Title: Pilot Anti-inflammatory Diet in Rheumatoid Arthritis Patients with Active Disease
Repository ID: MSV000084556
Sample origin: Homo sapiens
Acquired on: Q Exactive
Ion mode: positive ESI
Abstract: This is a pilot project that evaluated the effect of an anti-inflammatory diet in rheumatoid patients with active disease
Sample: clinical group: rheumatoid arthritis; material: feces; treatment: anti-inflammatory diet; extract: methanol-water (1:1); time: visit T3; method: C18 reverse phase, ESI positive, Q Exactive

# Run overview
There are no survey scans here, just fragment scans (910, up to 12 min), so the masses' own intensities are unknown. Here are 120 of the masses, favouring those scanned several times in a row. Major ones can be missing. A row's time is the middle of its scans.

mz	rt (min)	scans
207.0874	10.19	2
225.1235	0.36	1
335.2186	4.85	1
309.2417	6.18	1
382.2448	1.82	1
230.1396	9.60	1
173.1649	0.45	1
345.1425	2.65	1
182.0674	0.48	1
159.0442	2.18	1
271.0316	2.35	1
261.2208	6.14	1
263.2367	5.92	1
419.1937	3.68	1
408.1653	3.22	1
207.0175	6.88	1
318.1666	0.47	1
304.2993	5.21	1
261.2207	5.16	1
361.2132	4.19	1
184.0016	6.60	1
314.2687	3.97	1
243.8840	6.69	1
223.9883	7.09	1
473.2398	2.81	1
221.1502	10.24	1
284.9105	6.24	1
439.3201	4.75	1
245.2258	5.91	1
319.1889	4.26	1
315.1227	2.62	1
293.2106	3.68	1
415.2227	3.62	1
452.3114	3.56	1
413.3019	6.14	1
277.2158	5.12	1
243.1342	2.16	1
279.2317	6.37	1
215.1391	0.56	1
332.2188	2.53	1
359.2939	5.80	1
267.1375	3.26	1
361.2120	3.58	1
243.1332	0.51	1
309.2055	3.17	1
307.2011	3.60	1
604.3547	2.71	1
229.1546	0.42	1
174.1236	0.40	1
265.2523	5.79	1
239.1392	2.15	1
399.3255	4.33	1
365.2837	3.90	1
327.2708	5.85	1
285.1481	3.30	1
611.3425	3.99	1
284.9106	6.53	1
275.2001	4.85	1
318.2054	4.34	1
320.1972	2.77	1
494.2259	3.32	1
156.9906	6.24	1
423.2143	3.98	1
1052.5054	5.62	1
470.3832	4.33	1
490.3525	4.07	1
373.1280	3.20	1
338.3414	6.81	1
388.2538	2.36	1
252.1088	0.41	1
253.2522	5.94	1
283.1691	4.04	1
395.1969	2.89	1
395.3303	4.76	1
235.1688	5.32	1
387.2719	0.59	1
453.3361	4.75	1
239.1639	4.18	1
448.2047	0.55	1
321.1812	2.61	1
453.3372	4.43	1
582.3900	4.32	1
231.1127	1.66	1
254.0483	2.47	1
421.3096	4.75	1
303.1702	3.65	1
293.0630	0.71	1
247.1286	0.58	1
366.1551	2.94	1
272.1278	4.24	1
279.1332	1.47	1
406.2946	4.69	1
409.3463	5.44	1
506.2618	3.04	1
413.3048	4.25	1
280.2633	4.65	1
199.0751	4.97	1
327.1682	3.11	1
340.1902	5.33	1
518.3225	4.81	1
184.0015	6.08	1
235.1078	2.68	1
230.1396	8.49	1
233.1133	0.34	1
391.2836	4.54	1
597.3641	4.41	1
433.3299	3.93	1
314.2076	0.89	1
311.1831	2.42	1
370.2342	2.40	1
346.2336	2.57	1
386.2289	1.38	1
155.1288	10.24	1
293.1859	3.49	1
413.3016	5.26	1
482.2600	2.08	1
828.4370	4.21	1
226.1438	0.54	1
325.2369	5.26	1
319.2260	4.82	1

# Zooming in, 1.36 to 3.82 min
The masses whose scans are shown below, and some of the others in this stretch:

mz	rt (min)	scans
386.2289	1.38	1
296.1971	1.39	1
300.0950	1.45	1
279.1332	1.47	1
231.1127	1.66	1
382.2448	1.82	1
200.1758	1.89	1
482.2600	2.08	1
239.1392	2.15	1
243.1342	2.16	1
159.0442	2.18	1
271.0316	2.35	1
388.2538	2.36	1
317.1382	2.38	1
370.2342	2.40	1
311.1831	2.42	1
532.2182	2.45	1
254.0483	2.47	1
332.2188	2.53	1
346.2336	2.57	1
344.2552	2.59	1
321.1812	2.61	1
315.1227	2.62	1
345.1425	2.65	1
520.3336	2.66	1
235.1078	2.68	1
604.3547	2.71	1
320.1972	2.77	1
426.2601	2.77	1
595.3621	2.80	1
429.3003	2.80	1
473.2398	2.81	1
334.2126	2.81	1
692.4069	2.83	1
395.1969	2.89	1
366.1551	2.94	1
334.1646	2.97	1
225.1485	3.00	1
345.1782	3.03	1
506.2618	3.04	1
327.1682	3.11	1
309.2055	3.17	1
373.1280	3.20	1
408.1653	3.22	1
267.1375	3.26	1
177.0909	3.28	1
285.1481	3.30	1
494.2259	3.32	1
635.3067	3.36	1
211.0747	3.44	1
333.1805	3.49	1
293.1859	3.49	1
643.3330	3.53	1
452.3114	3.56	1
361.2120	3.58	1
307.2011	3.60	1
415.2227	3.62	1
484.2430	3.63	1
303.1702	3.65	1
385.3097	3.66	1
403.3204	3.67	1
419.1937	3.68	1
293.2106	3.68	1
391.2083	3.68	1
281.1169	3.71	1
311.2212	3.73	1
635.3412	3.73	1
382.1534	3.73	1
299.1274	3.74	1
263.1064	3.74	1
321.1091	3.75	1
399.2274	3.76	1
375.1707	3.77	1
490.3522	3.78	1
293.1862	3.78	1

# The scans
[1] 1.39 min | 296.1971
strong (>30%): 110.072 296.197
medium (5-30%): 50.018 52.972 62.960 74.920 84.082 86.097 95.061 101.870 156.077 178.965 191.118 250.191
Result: C15H26N3O3+; most likely C15H25N3O3 as [M+H]+. No structure assigned. Confidence 0.97.
Assigned peaks: m/z 296.197 precursor | m/z 250.191 C14H24N3O+ (loss of CH2O2) | m/z 191.118 C11H15N2O+ (loss of C4H11NO2) | m/z 156.077 C6H10N3O2+ (loss of C9H16O) | m/z 110.072 C5H8N3+ (loss of C10H18O3) | m/z 95.061 C5H7N2+ | m/z 86.097 C5H12N+ | m/z 84.082 C5H10N+
Chance of each structure for C15H25N3O3 [M+H]+: His-C9:0, CCCCCCCCC(=O)NC(Cc1ncc[nH]1)C(=O)O: 0.04 | CCCC(C)CCCC(=O)NC(Cc1cnc[nH]1)C(=O)O (in silico): 0.03 | CCCCCCCC(=O)NC(Cc1cnc[nH]1)C(=O)OC: 0.03 | none of these: 0.90

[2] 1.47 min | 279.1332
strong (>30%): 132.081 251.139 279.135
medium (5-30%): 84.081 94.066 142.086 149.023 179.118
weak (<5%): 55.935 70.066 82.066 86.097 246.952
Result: Composition C14H19N2O4+; not identified further. Confidence 0.99.
Assigned peaks: m/z 279.135 precursor | m/z 251.139 C13H19N2O3+ (loss of CO) | m/z 179.118 C10H15N2O+ (loss of C4H4O3) | m/z 149.023 C8H5O3+ (loss of C6H14N2O) | m/z 142.086 C7H12NO2+ (loss of C7H7NO2) | m/z 132.081 C9H10N+ (loss of C5H9NO4) | m/z 94.066 C6H8N+ (loss of C8H11NO4) | m/z 84.081 C5H10N+ (loss of C9H9NO4) | m/z 70.066 C4H8N+

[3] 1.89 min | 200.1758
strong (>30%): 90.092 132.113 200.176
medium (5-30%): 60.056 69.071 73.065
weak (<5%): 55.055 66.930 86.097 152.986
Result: C10H22N3O+; most likely C10H21N3O as [M+H]+. No structure assigned. Confidence 0.98. Class: Organonitrogen compounds.
Assigned peaks: m/z 200.176 precursor | m/z 132.113 C5H14N3O+ (loss of C5H8) | m/z 90.092 C4H12NO+ (loss of C6H10N2) | m/z 73.065 C4H9O+ (loss of C6H13N3) | m/z 69.071 C5H9+ (loss of C5H13N3O)
Chance of each structure for C10H21N3O [M+H]+: CC(C)=CCNC(=N)NCCCCO (in silico): 0.13 | CC(C)=CCN(CCCCO)C(=N)N (in silico): 0.03 | none of these: 0.84

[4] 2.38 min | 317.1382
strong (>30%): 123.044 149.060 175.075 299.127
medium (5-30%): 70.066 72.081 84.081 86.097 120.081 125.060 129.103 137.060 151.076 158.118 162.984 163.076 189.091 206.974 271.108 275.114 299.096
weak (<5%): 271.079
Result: Small ions: 158.118 C8H16NO2+, 151.076 C9H11O2+, 129.103 C6H13N2O+, 125.060 C7H9O2+, 123.044 C7H7O2+, 120.081 C8H10N+, 86.097 C5H12N+, 84.081 C5H10N+, 72.081 C4H10N+. Possible markers: 120.081 (phenylalanine immonium), 86.097 (leucine or isoleucine immonium), 84.081 (lysine or pipecolate immonium). No formula scored well. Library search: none.

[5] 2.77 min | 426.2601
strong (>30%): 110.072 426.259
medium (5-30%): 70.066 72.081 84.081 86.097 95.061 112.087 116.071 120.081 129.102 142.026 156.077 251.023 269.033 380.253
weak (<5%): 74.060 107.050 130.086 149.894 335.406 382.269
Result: Small ions: 156.077 C6H10N3O2+, 130.086 C6H12NO2+, 129.102 C6H13N2O+, 120.081 C8H10N+, 116.071 C5H10NO2+, 112.087 C5H10N3+, 110.072 C5H8N3+, 95.061 C5H7N2+, 86.097 C5H12N+, 84.081 C5H10N+, 74.060 C3H8NO+, 72.081 C4H10N+, 70.066 C4H8N+. Possible markers: 120.081 (phenylalanine immonium), 110.072 (histidine immonium), 86.097 (leucine or isoleucine immonium). No formula scored well. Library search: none.

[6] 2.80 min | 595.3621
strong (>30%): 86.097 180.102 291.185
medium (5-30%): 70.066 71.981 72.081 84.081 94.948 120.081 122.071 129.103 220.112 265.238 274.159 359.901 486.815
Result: Small ions: 129.103 C6H13N2O+, 120.081 C8H10N+, 86.097 C5H12N+, 84.081 C5H10N+, 72.081 C4H10N+, 70.066 C4H8N+. Possible markers: 86.097 (leucine or isoleucine immonium), 70.066 (proline immonium). No formula scored well. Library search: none.

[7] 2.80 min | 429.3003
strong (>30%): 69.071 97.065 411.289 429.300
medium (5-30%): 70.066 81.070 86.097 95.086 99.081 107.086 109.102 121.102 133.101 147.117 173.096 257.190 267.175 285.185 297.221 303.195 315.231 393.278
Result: Small ions: 147.117 C11H15+, 133.101 C10H13+, 121.102 C9H13+, 109.102 C8H13+, 107.086 C8H11+, 99.081 C6H11O+, 97.065 C6H9O+, 95.086 C7H11+, 86.097 C5H12N+, 81.070 C6H9+, 70.066 C4H8N+, 69.071 C5H9+. No formula scored well. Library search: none.

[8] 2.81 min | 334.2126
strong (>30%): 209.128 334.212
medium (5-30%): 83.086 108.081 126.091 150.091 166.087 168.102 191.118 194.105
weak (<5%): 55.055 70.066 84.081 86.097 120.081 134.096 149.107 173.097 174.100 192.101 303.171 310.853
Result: Ion formula probably C18H28N3O3+. Another ion of the same compound would help confirm this. Confidence 0.73.
Assigned peaks: m/z 334.212 precursor | m/z 303.171 C17H23N2O3+ (loss of CH5N) | m/z 209.128 C11H17N2O2+ (loss of C7H11NO) | m/z 194.105 C10H14N2O2+• | m/z 191.118 C11H15N2O+ (loss of C7H13NO2) | m/z 173.097 C12H13O+ (loss of C6H15N3O2) | m/z 168.102 C9H14NO2+ (loss of C9H14N2O) | m/z 166.087 C9H12NO2+ (loss of C9H16N2O) | m/z 150.091 C9H12NO+ (loss of C9H16N2O2) | m/z 134.096 C9H12N+ | m/z 126.091 C7H12NO+ | m/z 120.081 C8H10N+ | m/z 108.081 C7H10N+ | m/z 84.081 C5H10N+ | m/z 83.086 C6H11+ | m/z 55.055 C4H7+

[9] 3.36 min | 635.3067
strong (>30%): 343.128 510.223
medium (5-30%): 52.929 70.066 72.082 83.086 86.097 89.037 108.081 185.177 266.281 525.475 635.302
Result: C34H43N4O8+; most likely C34H42N4O8 as [M+H]+. No structure assigned. Confidence 0.90.
Assigned peaks: m/z 635.302 precursor | m/z 510.223 C27H32N3O7+ (loss of C7H11NO) | m/z 343.128 C18H19N2O5+ | m/z 185.177 C9H21N4+ | m/z 108.081 C7H10N+ | m/z 86.097 C5H12N+ | m/z 83.086 C6H11+ | m/z 72.082 C4H10N+ | m/z 70.066 C4H8N+

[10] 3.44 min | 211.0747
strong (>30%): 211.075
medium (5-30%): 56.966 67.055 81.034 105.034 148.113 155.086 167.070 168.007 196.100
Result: Ion formula probably C14H11O2+.

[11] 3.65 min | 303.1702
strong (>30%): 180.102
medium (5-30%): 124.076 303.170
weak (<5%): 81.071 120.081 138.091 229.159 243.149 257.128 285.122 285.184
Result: Ion formula probably C17H23N2O3+. Confidence 0.53.
Assigned peaks: m/z 303.170 precursor | m/z 180.102 C10H14NO2+ (loss of C7H9NO) | m/z 124.076 C7H10NO+ (loss of C10H13NO2)

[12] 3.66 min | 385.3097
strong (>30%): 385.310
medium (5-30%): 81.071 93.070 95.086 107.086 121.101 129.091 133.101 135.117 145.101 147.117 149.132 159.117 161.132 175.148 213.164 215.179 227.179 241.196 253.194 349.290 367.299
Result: Level 3: related to the [M+H-H2O]+ ion of 24-oxocholesterol (LMST01010133), CC(C)C(=O)CCC(C)C1CCC2C3CC=C4CC(O)CCC4(C)C3CCC12C, with +O -CH2 (+1.9793 Da). That gives C26H41O2+. The formula is firmer than the structure.
Assigned peaks: m/z 385.310 precursor | m/z 367.299 C26H39O+ (loss of H2O) | m/z 215.179 C16H23+ (loss of C10H18O2) | m/z 213.164 C16H21+ (loss of C10H20O2) | m/z 175.148 C13H19+ | m/z 161.132 C12H17+ | m/z 159.117 C12H15+ | m/z 149.132 C11H17+ | m/z 147.117 C11H15+ | m/z 145.101 C11H13+ | m/z 135.117 C10H15+ | m/z 133.101 C10H13+ | m/z 129.091 C7H13O2+ | m/z 121.101 C9H13+ | m/z 107.086 C8H11+ | m/z 95.086 C7H11+ | m/z 93.070 C7H9+ | m/z 81.071 C6H9+

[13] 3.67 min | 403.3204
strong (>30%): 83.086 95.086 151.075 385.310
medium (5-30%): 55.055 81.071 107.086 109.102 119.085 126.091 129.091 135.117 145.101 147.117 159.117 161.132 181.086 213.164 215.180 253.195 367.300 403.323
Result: Composition C26H43O3+; not identified further. Confidence 0.99. Class: Steroids and steroid derivatives.
Assigned peaks: m/z 403.323 precursor | m/z 385.310 C26H41O2+ (loss of H2O) | m/z 367.300 C26H39O+ (loss of 2 H2O) | m/z 215.180 C16H23+ (loss of C10H20O3) | m/z 213.164 C16H21+ (loss of C10H22O3) | m/z 181.086 C10H13O3+ | m/z 161.132 C12H17+ | m/z 159.117 C12H15+ | m/z 151.075 C9H11O2+ | m/z 147.117 C11H15+ | m/z 145.101 C11H13+ | m/z 135.117 C10H15+ | m/z 129.091 C7H13O2+ | m/z 119.085 C9H11+ | m/z 109.102 C8H13+ | m/z 107.086 C8H11+ | m/z 95.086 C7H11+ | m/z 83.086 C6H11+ | m/z 81.071 C6H9+ | m/z 55.055 C4H7+

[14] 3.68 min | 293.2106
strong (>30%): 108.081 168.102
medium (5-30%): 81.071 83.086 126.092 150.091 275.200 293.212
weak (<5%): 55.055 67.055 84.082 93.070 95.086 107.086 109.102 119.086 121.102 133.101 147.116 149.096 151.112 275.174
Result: Composition C18H29O3+; not identified further. Much of the strong signal is not assigned to this ion.

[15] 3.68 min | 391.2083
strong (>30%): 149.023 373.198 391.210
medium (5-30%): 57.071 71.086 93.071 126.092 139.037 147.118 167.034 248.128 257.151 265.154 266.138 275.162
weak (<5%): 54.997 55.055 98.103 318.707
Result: C20H32NaO6+; most likely C20H32O6 as [M+Na]+. No structure assigned. Confidence 0.81.
Assigned peaks: m/z 391.210 precursor | m/z 373.198 C20H30NaO5+ (loss of H2O) | m/z 275.162 C15H24NaO3+ (loss of C5H8O3) | m/z 257.151 C15H22NaO2+ (loss of C5H10O4) | m/z 167.034 C8H7O4+ | m/z 149.023 C8H5O3+ | m/z 147.118 C11H15+ | m/z 139.037 C5H8NaO3+ | m/z 93.071 C7H9+ | m/z 71.086 C5H11+ | m/z 57.071 C4H9+ | m/z 55.055 C4H7+

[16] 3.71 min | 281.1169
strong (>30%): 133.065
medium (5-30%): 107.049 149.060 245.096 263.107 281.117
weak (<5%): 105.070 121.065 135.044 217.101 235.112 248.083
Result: Composition C18H17O3+; not identified further. Confidence 0.98. Class: Furanoid lignans.
Assigned peaks: m/z 281.117 precursor | m/z 263.107 C18H15O2+ (loss of H2O) | m/z 245.096 C18H13O+ (loss of 2 H2O) | m/z 149.060 C9H9O2+ (loss of C9H8O) | m/z 133.065 C9H9O+ (loss of C9H8O2) | m/z 107.049 C7H7O+ (loss of C11H10O2)

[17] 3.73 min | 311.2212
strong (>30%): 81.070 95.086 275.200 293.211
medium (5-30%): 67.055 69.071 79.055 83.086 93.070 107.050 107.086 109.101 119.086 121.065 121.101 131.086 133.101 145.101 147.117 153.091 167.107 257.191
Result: Composition C18H31O4+; not identified further. Confidence 1.00.
Assigned peaks: m/z 293.211 C18H29O3+ (loss of H2O) | m/z 275.200 C18H27O2+ (loss of 2 H2O) | m/z 257.191 C18H25O+ (loss of 3 H2O) | m/z 167.107 C10H15O2+ (loss of C8H16O2) | m/z 153.091 C9H13O2+ (loss of C9H18O2) | m/z 147.117 C11H15+ (loss of C7H16O4) | m/z 145.101 C11H13+ | m/z 133.101 C10H13+ (loss of C8H18O4) | m/z 131.086 C10H11+ | m/z 121.101 C9H13+ (loss of C9H18O4) | m/z 121.065 C8H9O+ (loss of C10H22O3) | m/z 119.086 C9H11+ (loss of C9H20O4) | m/z 109.101 C8H13+ | m/z 107.086 C8H11+ | m/z 107.050 C7H7O+ | m/z 95.086 C7H11+ | m/z 93.070 C7H9+ | m/z 83.086 C6H11+ | m/z 81.070 C6H9+ | m/z 79.055 C6H7+ | m/z 69.071 C5H9+ | m/z 67.055 C5H7+

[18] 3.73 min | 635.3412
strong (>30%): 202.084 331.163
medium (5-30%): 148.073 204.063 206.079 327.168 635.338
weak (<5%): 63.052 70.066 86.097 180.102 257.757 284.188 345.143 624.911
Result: Ion formula probably C33H48N4NaO7+. This scan alone may not settle the call. Confidence 0.68.
Assigned peaks: m/z 635.338 precursor | m/z 345.143 C16H22N2NaO5+ | m/z 206.079 C9H13NNaO3+ | m/z 204.063 C9H11NNaO3+ | m/z 202.084 C10H13NNaO2+ | m/z 148.073 C7H11NNaO+

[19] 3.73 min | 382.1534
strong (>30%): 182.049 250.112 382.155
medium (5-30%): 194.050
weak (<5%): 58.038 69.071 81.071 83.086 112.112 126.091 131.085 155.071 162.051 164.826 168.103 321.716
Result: Likely CSc1nc(NCC=C(C)C)c2ncn(C3OC(CO)C(O)C3O)c2n1 (C16H23N5O4S, [M+H]+). Confidence 0.76. Class: Purine nucleosides.
Assigned peaks: m/z 382.155 precursor | m/z 250.112 C11H16N5S+ from *n1cnc2c(NCC=C(C)C)nc(SC)nc21 | m/z 194.050 C7H8N5S+ (loss of C9H16O4) | m/z 182.049 C6H8N5S+ | m/z 168.103 C9H14NO2+
Chance of each structure for C16H23N5O4S [M+H]+: CSc1nc(NCC=C(C)C)c2ncn(C3OC(CO)C(O)C3O)c2n1: 0.76 | none of these: 0.24

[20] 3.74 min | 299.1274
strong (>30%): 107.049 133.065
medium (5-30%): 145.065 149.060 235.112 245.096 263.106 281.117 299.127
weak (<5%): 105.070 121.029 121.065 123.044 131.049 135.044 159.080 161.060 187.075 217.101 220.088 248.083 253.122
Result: C18H18O4, seen as [M+H]+. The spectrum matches Enterolactone, O=C1OCC(Cc2cccc(O)c2)C1Cc1cccc(O)c1 (MSI level 2).
Assigned peaks: m/z 299.127 precursor | m/z 281.117 C18H17O3+ (loss of H2O) | m/z 263.106 C18H15O2+ (loss of 2 H2O) | m/z 253.122 C17H17O2+ (loss of CH2O2) | m/z 245.096 C18H13O+ (loss of 3 H2O) | m/z 235.112 C17H15O+ (loss of CH2O2 + H2O) | m/z 217.101 C17H13+ | m/z 187.075 C12H11O2+ (loss of C6H8O2) | m/z 161.060 C10H9O2+ (loss of C8H10O2) | m/z 159.080 C11H11O+ (loss of C7H8O3) | m/z 149.060 C9H9O2+ (loss of C9H10O2) | m/z 145.065 C10H9O+ (loss of C8H10O3) | m/z 135.044 C8H7O2+ (loss of C10H12O2) | m/z 133.065 C9H9O+ (loss of C9H10O3) | m/z 131.049 C9H7O+ (loss of C9H12O3) | m/z 121.065 C8H9O+ (loss of C10H10O3) | m/z 121.029 C7H5O2+ (loss of C11H14O2) | m/z 107.049 C7H7O+ from *Cc1cccc(O)c1 | m/z 105.070 C8H9+ (loss of C10H10O4)

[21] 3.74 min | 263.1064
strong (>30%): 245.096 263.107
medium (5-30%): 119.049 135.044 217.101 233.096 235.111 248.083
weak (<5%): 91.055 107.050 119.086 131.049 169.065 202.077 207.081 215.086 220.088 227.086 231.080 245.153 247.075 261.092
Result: Appears at about the same time as scan 20, and the two masses fit one molecule, C18H18O4, as [M+H]+ there and [M+H-2H2O]+ here. So this ion is probably C18H15O2+.
Assigned peaks: m/z 263.107 precursor | m/z 248.083 C17H12O2+• | m/z 247.075 C17H11O2+ (loss of CH4) | m/z 245.096 C18H13O+ (loss of H2O) | m/z 235.111 C17H15O+ (loss of CO) | m/z 233.096 C17H13O+ (loss of CH2O) | m/z 227.086 C18H11+ (loss of 2 H2O) | m/z 217.101 C17H13+ (loss of CH2O2) | m/z 207.081 C15H11O+ (loss of C3H4O) | m/z 169.065 C12H9O+ (loss of C6H6O) | m/z 135.044 C8H7O2+ (loss of C10H8) | m/z 131.049 C9H7O+ (loss of C9H8O) | m/z 119.049 C8H7O+ (loss of C10H8O) | m/z 107.050 C7H7O+ (loss of C11H8O) | m/z 91.055 C7H7+ (loss of C11H8O2)

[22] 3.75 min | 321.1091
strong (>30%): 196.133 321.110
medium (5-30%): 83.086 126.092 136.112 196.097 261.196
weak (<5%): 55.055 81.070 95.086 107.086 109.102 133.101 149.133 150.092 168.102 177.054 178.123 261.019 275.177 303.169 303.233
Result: Appears at about the same time as scan 20, and the two masses fit one molecule, C18H18O4, as [M+H]+ there and [M+Na]+ here. So this ion is probably C18H18NaO4+.

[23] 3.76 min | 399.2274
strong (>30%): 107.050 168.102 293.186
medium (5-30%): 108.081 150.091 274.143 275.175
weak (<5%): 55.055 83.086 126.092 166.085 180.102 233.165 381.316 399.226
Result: C23H31N2O4+; most likely C23H30N2O4 as [M+H]+. No structure assigned. Confidence 0.85.
Assigned peaks: m/z 399.226 precursor | m/z 293.186 C16H25N2O3+ (loss of C7H6O) | m/z 275.175 C16H23N2O2+ (loss of C7H8O2) | m/z 274.143 C16H20NO3+ (loss of C7H11NO) | m/z 168.102 C9H14NO2+ | m/z 150.091 C9H12NO+ | m/z 108.081 C7H10N+ | m/z 107.050 C7H7O+

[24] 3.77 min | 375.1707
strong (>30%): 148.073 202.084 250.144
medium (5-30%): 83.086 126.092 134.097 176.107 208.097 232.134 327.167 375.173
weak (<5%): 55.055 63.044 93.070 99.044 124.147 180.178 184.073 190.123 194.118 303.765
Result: Mass differences fit CH4S to 327.167. Small ions: 134.097 C9H12N+, 126.092 C7H12NO+, 83.086 C6H11+. No formula scored well. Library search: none.

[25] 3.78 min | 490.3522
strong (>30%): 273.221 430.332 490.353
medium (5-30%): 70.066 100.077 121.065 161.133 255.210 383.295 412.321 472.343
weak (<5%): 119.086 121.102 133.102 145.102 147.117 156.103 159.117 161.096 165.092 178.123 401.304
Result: Composition C29H48NO5+; not identified further. Confidence 0.99. Class: Steroids and steroid derivatives.
Assigned peaks: m/z 490.353 precursor | m/z 472.343 C29H46NO4+ (loss of H2O) | m/z 430.332 C27H44NO3+ (loss of C2H4O2) | m/z 412.321 C27H42NO2+ (loss of C2H6O3) | m/z 383.295 C26H39O2+ (loss of C3H9NO3) | m/z 273.221 C19H29O+ | m/z 255.210 C19H27+ | m/z 165.092 C10H13O2+ | m/z 161.133 C12H17+ | m/z 161.096 C11H13O+ | m/z 156.103 C8H14NO2+ | m/z 147.117 C11H15+ | m/z 121.065 C8H9O+ | m/z 100.077 C5H10NO+ | m/z 70.066 C4H8N+

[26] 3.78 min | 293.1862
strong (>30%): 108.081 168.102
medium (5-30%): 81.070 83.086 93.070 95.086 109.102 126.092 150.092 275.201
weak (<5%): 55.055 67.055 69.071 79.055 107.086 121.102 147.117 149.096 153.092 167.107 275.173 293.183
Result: Composition C16H25N2O3+; not identified further. Confidence 0.98.
Assigned peaks: m/z 293.183 precursor | m/z 168.102 C9H14NO2+ (loss of C7H11NO) | m/z 150.092 C9H12NO+ (loss of C7H13NO2) | m/z 126.092 C7H12NO+ (loss of C9H13NO2) | m/z 121.102 C9H13+ (loss of C7H12N2O3) | m/z 109.102 C8H13+ (loss of C8H12N2O3) | m/z 108.081 C7H10N+ (loss of C9H15NO3) | m/z 95.086 C7H11+ (loss of C9H14N2O3) | m/z 93.070 C7H9+ | m/z 83.086 C6H11+ | m/z 81.070 C6H9+ | m/z 67.055 C5H7+

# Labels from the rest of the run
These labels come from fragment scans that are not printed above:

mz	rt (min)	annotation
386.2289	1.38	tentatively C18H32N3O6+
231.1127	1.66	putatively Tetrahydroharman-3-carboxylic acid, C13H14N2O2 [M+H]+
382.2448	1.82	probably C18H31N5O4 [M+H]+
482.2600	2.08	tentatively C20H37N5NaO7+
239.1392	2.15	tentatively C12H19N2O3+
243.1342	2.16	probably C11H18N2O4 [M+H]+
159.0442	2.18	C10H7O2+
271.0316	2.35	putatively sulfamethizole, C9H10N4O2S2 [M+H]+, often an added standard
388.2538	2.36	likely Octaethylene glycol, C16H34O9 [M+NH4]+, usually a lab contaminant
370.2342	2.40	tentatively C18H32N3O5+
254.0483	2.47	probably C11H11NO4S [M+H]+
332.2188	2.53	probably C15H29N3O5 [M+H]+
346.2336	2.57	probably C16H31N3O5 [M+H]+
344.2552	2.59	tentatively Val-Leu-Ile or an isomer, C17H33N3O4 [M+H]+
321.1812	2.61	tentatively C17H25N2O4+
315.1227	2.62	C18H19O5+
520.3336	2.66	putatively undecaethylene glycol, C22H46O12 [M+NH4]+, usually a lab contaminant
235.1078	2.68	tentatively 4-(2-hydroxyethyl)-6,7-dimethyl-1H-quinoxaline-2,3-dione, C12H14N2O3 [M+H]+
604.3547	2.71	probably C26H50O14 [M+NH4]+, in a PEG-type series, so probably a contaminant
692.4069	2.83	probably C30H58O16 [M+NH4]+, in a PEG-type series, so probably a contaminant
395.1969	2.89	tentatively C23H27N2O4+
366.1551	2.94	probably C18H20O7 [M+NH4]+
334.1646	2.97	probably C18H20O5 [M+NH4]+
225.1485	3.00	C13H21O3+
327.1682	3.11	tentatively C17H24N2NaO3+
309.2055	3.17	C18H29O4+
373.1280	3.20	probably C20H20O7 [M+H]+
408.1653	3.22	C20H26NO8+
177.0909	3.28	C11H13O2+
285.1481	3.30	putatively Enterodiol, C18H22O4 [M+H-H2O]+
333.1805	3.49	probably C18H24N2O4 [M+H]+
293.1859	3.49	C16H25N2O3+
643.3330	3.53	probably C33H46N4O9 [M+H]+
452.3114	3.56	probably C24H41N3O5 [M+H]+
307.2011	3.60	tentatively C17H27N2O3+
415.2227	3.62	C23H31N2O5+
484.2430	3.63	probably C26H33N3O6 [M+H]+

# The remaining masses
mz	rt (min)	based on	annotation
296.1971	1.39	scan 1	probably C15H25N3O3 [M+H]+
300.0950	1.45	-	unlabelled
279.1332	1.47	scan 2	C14H19N2O4+
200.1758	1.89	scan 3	probably C10H21N3O [M+H]+
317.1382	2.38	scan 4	unlabelled
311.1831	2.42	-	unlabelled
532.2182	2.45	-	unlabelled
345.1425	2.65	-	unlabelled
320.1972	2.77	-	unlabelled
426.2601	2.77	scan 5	unlabelled
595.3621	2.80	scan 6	unlabelled
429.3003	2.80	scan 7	unlabelled
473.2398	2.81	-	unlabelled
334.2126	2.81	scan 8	tentatively C18H28N3O3+
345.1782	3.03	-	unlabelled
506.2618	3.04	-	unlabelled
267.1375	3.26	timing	probably [M+H-2H2O]+ of the molecule that gives 285.1481 (putatively Enterodiol)
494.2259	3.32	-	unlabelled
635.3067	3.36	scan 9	probably C34H42N4O8 [M+H]+
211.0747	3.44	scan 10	tentatively C14H11O2+
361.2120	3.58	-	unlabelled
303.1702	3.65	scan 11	tentatively C17H23N2O3+
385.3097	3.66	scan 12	C26H41O2+
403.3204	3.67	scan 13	C26H43O3+
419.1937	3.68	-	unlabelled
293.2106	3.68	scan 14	probably C18H29O3+ (the spectrum may be mixed)
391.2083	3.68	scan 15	probably C20H32O6 [M+Na]+
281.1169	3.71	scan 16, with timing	probably [M+H-H2O]+ of the molecule that gives 299.1274 (putatively Enterolactone)
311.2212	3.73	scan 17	C18H31O4+
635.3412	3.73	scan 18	tentatively C33H48N4NaO7+
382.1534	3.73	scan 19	likely CSc1nc(NCC=C(C)C)c2ncn(C3OC(CO)C(O)C3O)c2n1, C16H23N5O4S [M+H]+
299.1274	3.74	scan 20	putatively Enterolactone, C18H18O4 [M+H]+
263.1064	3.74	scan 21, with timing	probably [M+H-2H2O]+ of the molecule that gives 299.1274 (putatively Enterolactone)
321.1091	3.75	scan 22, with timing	probably [M+Na]+ of the molecule that gives 299.1274 (putatively Enterolactone)
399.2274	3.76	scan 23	probably C23H30N2O4 [M+H]+
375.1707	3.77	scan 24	unlabelled
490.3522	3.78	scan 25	C29H48NO5+
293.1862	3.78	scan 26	C16H25N2O3+

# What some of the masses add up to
- At 3.30 min, 2 masses probably come from one molecule, putatively Enterodiol (C18H22O4): 285.1481 [M+H-H2O]+ and 267.1375 [M+H-2H2O]+.
- At 3.74 min, 4 masses probably come from one molecule, putatively Enterolactone (C18H18O4): 299.1274 [M+H]+, 321.1091 [M+Na]+, 281.1169 [M+H-H2O]+ and 263.1064 [M+H-2H2O]+.